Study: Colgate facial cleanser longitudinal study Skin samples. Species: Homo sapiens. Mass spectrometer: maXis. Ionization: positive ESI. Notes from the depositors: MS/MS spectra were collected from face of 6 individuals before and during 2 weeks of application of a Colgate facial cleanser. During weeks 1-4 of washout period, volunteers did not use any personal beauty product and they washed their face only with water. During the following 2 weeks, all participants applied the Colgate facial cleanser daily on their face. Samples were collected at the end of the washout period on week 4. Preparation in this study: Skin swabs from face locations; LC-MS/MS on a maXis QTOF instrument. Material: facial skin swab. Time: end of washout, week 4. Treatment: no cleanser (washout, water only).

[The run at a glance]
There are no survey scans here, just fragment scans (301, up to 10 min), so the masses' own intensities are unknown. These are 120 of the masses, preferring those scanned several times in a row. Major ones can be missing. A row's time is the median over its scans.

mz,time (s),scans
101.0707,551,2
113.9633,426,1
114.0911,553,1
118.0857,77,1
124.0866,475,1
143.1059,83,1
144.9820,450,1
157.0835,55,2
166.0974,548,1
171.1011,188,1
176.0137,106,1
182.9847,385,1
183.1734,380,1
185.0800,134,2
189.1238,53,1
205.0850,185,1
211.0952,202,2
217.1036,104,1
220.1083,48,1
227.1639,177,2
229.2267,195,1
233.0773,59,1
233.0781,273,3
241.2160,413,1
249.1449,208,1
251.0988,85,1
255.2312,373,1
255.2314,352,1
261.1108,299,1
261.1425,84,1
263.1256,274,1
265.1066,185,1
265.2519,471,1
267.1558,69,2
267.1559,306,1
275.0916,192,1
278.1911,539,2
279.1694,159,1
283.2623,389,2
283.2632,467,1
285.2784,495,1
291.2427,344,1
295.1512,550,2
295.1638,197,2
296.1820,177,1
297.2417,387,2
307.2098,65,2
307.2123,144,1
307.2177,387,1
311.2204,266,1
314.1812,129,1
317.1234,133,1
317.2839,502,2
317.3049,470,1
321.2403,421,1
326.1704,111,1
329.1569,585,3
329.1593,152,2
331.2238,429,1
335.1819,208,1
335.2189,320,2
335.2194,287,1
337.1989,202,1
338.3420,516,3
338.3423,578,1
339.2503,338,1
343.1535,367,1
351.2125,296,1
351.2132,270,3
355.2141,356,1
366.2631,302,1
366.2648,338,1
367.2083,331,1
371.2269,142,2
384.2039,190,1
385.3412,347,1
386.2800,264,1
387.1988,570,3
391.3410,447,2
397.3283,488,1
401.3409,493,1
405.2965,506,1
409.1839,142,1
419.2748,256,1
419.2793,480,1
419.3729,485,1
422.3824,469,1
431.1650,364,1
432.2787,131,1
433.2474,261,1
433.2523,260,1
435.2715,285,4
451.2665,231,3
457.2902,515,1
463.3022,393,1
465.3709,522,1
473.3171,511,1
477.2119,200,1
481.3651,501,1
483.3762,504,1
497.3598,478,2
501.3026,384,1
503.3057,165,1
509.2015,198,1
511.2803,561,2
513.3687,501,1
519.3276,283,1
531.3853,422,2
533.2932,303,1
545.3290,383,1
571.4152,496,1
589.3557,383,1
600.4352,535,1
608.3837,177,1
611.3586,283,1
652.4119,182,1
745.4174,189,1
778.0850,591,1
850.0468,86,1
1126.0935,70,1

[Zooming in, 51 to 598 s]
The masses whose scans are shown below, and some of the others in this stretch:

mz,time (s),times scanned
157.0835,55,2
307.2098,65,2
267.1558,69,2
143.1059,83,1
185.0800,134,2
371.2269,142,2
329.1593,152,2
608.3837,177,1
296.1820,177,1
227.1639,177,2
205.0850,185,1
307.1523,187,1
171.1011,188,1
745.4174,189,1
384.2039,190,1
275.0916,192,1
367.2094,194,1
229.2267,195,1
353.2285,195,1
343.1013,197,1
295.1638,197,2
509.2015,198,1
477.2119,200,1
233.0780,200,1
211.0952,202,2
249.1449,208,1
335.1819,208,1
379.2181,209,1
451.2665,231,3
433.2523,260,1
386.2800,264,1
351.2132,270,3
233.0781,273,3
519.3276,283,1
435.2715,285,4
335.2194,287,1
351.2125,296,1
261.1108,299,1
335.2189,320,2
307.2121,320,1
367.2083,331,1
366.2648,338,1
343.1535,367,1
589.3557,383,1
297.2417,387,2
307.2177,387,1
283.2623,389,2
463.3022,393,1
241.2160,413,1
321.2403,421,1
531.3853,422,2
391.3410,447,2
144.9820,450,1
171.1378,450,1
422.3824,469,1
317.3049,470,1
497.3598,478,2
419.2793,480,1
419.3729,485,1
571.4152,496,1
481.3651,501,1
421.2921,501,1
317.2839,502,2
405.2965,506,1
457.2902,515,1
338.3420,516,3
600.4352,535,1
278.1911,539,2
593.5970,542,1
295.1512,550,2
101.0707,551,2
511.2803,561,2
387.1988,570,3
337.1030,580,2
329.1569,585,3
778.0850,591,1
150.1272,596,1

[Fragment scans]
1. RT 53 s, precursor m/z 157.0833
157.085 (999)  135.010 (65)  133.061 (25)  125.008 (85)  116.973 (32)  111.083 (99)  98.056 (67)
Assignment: Ion formula probably C6H14NaO3+. This ion alone may not settle the call.

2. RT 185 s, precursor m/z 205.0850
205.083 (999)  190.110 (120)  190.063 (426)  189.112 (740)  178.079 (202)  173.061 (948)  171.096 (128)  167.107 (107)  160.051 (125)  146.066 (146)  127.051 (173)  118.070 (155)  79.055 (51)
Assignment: Neutral losses: H2S to 171.096. Fragments with one fitting formula: 79.055 C6H7+. No confident formula. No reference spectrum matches.

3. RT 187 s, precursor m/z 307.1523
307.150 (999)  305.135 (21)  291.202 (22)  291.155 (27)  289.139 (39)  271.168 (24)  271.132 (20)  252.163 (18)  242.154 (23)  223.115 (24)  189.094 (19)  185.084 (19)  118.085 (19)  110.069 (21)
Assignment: Ion formula probably C15H24NaO5+. This scan alone may not settle the call.

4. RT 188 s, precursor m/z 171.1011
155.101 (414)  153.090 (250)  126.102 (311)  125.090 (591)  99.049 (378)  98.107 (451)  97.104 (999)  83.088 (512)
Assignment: Composition C9H15O3+; not identified further. This scan alone may not settle the call. Much of the strong signal is not assigned to this ion.

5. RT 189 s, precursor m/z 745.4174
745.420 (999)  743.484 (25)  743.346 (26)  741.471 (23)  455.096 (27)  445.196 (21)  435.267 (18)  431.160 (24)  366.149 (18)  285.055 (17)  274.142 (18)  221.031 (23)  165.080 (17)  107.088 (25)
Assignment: Ion formula probably C32H66NaO17+. This ion alone may not settle the call.

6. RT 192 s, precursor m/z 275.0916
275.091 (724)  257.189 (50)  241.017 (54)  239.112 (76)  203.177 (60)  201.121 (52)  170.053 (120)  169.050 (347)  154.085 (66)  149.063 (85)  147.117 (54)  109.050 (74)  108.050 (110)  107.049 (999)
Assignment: [M+H]+ of C15H14O5; best candidate, uncertain: phloretin, O=C(CCc1ccc(O)cc1)c1c(O)cc(O)cc1O. This scan alone may not settle the call.
Ranked candidates for C15H14O5 [M+H]+:
- 0.65 phloretin, O=C(CCc1ccc(O)cc1)c1c(O)cc(O)cc1O
- 0.03 3-(4-hydroxyphenyl)-1-(2,3,4-trihydroxyphenyl)propan-1-one, O=C(CCc1ccc(O)cc1)c1ccc(O)c(O)c1O
- 0.32 not listed
Peak assignments:
- 275.091 C15H15O5+ precursor
- 169.050 C8H9O4+
- 109.050 C3H9O4+
- 107.049 C7H7O+

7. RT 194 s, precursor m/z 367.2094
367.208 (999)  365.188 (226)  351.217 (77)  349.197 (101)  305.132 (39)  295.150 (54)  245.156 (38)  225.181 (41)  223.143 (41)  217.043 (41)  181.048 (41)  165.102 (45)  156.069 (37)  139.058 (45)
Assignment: Ion formula probably C18H32NaO6+. This scan alone may not settle the call.

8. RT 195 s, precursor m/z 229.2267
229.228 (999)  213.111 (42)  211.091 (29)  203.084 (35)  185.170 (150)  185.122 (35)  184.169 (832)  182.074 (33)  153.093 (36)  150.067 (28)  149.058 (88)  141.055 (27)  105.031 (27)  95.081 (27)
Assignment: C13H29N2O+; most likely C13H28N2O as [M+H]+. No structure assigned. This scan alone may not settle the call.
Ranked candidates for C13H28N2O [M+H]+:
- 0.25 N-[3-(dimethylamino)propyl]octanamide, CCCCCCCC(=O)NCCCN(C)C
- 0.20 N-[2-(dimethylamino)ethyl]nonanamide, CCCCCCCCC(=O)NCCN(C)C
- 0.55 not listed
Peak assignments:
- 229.228 C13H29N2O+ precursor
- 184.169 C11H22NO+ (loss of C2H7N)

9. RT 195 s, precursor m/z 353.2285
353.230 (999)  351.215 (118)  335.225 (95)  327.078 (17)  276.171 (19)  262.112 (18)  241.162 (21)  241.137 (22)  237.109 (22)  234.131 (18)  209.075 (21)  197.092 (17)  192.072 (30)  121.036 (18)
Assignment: Ion formula probably C20H33O5+. This scan alone may not settle the call.

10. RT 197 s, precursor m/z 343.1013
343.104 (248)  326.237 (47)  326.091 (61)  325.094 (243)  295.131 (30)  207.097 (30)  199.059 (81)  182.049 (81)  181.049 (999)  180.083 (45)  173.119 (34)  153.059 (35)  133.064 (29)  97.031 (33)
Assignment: C15H19O9+; most likely C15H18O9 as [M+H]+. No structure assigned. This scan alone may not settle the call.
Peak assignments:
- 343.104 C15H19O9+ precursor
- 325.094 C15H17O8+ (loss of H2O)
- 199.059 C9H11O5+
- 181.049 C9H9O4+

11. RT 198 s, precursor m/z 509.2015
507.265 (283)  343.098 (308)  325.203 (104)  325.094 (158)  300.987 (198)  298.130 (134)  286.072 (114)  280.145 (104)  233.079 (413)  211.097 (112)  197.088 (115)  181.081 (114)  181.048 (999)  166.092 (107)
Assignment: Ion formula probably C25H33O11+. Much of the strong signal is not assigned to this ion.

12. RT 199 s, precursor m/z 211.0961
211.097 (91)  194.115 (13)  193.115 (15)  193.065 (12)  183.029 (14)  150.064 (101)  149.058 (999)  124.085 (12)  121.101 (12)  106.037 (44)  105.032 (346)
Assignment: Likely 2-(2-Hydroxyethoxy)ethyl benzoate, O=C(OCCOCCO)c1ccccc1 (C11H14O4, [M+H]+). This scan alone may not settle the call.
Ranked candidates for C11H14O4 [M+H]+:
- 0.76 2-(2-Hydroxyethoxy)ethyl benzoate, O=C(OCCOCCO)c1ccccc1
- 0.24 not listed
Peak assignments:
- 211.097 C11H15O4+ precursor
- 149.058 C9H9O2+ (piece *CCOC(=O)c1ccccc1)

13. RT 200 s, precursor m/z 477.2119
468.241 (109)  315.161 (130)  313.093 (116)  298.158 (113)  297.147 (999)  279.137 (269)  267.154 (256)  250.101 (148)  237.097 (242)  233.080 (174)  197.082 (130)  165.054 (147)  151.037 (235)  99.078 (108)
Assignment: Ion formula probably C25H33O9+.
Peak assignments:
- 313.093 C14H17O8+
- 297.147 C19H21O3+
- 279.137 C19H19O2+
- 237.097 C9H17O7+
- 233.080 C13H13O4+
- 197.082 C10H13O4+
- 165.054 C9H9O3+

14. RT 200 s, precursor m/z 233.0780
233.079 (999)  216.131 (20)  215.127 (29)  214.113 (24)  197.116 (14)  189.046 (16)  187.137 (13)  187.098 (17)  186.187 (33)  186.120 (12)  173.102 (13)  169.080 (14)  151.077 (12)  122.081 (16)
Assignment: Elutes with scan 12, and together they fit one molecule, C11H14O4, as [M+H]+ there and [M+Na]+ here. That would make the ion C11H14NaO4+.

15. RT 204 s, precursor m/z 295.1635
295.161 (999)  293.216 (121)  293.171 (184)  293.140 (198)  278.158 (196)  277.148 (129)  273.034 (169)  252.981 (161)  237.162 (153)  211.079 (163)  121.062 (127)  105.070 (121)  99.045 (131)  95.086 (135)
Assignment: Fragments with one fitting formula: 105.070 C8H9+, 99.045 C5H7O2+, 95.086 C7H11+. No confident formula. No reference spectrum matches.

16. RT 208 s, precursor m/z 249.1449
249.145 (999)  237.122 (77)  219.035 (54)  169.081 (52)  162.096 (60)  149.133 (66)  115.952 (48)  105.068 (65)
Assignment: Ion formula probably C13H22NaO3+. This scan alone may not settle the call.

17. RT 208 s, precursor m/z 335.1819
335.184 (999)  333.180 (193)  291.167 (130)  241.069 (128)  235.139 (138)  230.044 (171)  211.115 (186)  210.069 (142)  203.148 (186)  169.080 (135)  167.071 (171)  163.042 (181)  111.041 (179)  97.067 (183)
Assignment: Ion formula probably C19H27O5+. This scan alone may not settle the call. Much of the strong signal is not assigned to this ion.

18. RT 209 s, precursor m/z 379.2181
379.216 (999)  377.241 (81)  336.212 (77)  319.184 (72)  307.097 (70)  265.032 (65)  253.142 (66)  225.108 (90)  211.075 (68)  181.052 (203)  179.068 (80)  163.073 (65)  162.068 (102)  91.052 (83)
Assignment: Neutral losses: HNCO to 336.212. No confident formula. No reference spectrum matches.

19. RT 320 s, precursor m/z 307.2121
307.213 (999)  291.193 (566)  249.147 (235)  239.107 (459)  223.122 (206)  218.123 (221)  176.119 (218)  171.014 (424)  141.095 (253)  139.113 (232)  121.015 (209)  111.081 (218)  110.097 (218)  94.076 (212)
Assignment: Fragments with one fitting formula: 111.081 C7H11O+, 110.097 C7H12N+. No confident formula. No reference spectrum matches.

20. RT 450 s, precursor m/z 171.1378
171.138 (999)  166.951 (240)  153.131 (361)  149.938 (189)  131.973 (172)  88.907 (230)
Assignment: C10H19O2+; most likely C10H18O2 as [M+H]+. No structure assigned.

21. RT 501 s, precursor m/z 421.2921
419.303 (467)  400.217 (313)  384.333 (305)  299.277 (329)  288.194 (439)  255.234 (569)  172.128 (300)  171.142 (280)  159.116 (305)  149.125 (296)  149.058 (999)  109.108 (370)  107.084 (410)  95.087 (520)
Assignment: Fragments with one fitting formula: 159.116 C12H15+. No confident formula. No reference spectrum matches.

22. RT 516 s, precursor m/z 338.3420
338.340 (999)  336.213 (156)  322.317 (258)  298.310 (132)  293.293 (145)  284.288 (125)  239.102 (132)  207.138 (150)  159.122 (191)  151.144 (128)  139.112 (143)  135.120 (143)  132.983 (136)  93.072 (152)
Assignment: Composition C22H44NO+; not identified further. This scan alone may not settle the call.

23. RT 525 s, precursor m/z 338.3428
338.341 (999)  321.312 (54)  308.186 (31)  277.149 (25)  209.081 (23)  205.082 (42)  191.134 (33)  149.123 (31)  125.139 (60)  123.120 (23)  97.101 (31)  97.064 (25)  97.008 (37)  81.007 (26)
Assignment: Ion formula probably C22H44NO+. This scan alone may not settle the call.

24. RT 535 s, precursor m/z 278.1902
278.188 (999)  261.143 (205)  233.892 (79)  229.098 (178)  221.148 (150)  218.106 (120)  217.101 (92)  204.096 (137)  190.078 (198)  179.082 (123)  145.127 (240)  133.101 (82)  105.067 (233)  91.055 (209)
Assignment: Ion formula probably C20H24N+.

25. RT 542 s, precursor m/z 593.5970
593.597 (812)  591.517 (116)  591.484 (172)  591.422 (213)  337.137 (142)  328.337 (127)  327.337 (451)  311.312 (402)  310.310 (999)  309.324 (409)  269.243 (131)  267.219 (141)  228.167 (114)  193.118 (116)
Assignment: C38H77N2O2+; most likely C38H76N2O2 as [M+H]+. No structure assigned.
Ranked candidates for C38H76N2O2 [M+H]+:
- 0.44 CCCCCCCCCCCCCCCCCC(=O)NCCNC(=O)CCCCCCCCCCCCCCCCC
- 0.08 CC(C)CCCCCCCCCCCCCCC(=O)NCCNC(=O)CCCCCCCCCCCCCCC(C)C
- 0.48 not listed
Peak assignments:
- 593.597 C38H77N2O2+ precursor
- 327.337 C20H43N2O+
- 310.310 C20H40NO+
- 309.324 C20H41N2+

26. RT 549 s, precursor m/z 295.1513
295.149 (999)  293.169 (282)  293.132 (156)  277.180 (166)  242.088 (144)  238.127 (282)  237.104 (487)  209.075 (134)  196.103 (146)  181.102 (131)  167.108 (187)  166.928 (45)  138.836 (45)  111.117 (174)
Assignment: Ion formula probably C14H24NaO5+. This ion alone may not settle the call.

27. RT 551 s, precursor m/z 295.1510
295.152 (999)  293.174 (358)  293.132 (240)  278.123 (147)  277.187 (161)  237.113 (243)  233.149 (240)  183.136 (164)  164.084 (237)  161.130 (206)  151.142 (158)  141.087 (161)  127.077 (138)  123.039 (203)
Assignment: Neutral losses: NH3 to 278.123. No confident formula. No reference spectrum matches.

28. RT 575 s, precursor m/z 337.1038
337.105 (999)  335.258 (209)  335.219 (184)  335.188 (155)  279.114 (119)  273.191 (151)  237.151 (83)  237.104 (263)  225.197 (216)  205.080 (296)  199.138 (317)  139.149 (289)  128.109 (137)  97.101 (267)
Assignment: Ion formula probably C18H18NaO5+. This scan alone may not settle the call.

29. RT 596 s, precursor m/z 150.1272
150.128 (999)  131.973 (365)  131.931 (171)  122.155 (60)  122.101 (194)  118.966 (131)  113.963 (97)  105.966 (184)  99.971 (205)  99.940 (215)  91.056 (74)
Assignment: Ion formula probably C10H16N+.

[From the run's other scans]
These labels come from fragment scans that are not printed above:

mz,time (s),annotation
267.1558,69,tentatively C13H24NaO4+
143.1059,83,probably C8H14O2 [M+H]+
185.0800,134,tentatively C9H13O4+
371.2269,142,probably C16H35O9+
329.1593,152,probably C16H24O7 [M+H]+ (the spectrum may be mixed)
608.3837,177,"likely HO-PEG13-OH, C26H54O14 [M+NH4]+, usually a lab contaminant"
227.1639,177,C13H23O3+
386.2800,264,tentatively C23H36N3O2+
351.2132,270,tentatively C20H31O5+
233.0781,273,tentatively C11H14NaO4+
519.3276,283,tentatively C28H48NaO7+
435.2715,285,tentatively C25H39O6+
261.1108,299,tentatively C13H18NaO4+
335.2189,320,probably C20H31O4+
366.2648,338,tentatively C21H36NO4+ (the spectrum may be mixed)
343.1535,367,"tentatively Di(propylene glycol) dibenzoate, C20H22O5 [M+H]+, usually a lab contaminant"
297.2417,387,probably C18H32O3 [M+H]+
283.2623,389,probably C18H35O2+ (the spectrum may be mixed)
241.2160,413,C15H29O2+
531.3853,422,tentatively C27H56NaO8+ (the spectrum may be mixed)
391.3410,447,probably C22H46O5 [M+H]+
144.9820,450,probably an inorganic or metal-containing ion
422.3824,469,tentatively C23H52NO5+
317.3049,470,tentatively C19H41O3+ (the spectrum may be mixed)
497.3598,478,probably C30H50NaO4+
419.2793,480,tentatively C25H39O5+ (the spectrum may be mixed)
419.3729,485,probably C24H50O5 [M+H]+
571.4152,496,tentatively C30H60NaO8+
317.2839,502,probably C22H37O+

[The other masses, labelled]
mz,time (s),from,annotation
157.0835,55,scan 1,tentatively C6H14NaO3+
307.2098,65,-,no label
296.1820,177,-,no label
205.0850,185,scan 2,no label
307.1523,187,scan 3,tentatively C15H24NaO5+
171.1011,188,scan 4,probably C9H15O3+ (the spectrum may be mixed)
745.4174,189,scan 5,tentatively C32H66NaO17+
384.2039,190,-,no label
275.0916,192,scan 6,"tentatively phloretin, C15H14O5 [M+H]+"
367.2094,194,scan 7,tentatively C18H32NaO6+
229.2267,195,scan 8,probably C13H28N2O [M+H]+
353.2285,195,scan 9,tentatively C20H33O5+
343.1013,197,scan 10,probably C15H18O9 [M+H]+
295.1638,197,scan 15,no label
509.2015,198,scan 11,tentatively C25H33O11+ (the spectrum may be mixed)
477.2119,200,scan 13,tentatively C25H33O9+
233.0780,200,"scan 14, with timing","probably [M+Na]+ of the molecule that gives 211.0952 (likely 2-(2-Hydroxyethoxy)ethyl benzoate), usually a lab contaminant"
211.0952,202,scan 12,"likely 2-(2-Hydroxyethoxy)ethyl benzoate, C11H14O4 [M+H]+, usually a lab contaminant"
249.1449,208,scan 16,tentatively C13H22NaO3+
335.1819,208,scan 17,tentatively C19H27O5+ (the spectrum may be mixed)
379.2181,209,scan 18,no label
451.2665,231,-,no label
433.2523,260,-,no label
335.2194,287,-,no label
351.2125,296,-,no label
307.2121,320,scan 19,no label
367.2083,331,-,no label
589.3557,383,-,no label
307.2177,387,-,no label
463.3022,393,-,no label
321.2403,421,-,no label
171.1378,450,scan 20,probably C10H18O2 [M+H]+
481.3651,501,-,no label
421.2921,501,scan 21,no label
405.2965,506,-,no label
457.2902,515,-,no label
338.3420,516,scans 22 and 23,probably C22H44NO+
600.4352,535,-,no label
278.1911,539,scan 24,tentatively C20H24N+
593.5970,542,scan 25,probably C38H76N2O2 [M+H]+
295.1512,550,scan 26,tentatively C14H24NaO5+
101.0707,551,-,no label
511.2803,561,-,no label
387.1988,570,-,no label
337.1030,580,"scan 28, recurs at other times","tentatively C18H18NaO5+ (perhaps background, or a peak's tail)"
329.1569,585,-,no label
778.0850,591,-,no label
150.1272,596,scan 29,tentatively C10H16N+

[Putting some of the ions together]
- At 202 s, 2 masses probably come from one molecule, likely 2-(2-Hydroxyethoxy)ethyl benzoate (C11H14O4), usually a lab contaminant: 211.0952 [M+H]+ and 233.0780 [M+Na]+.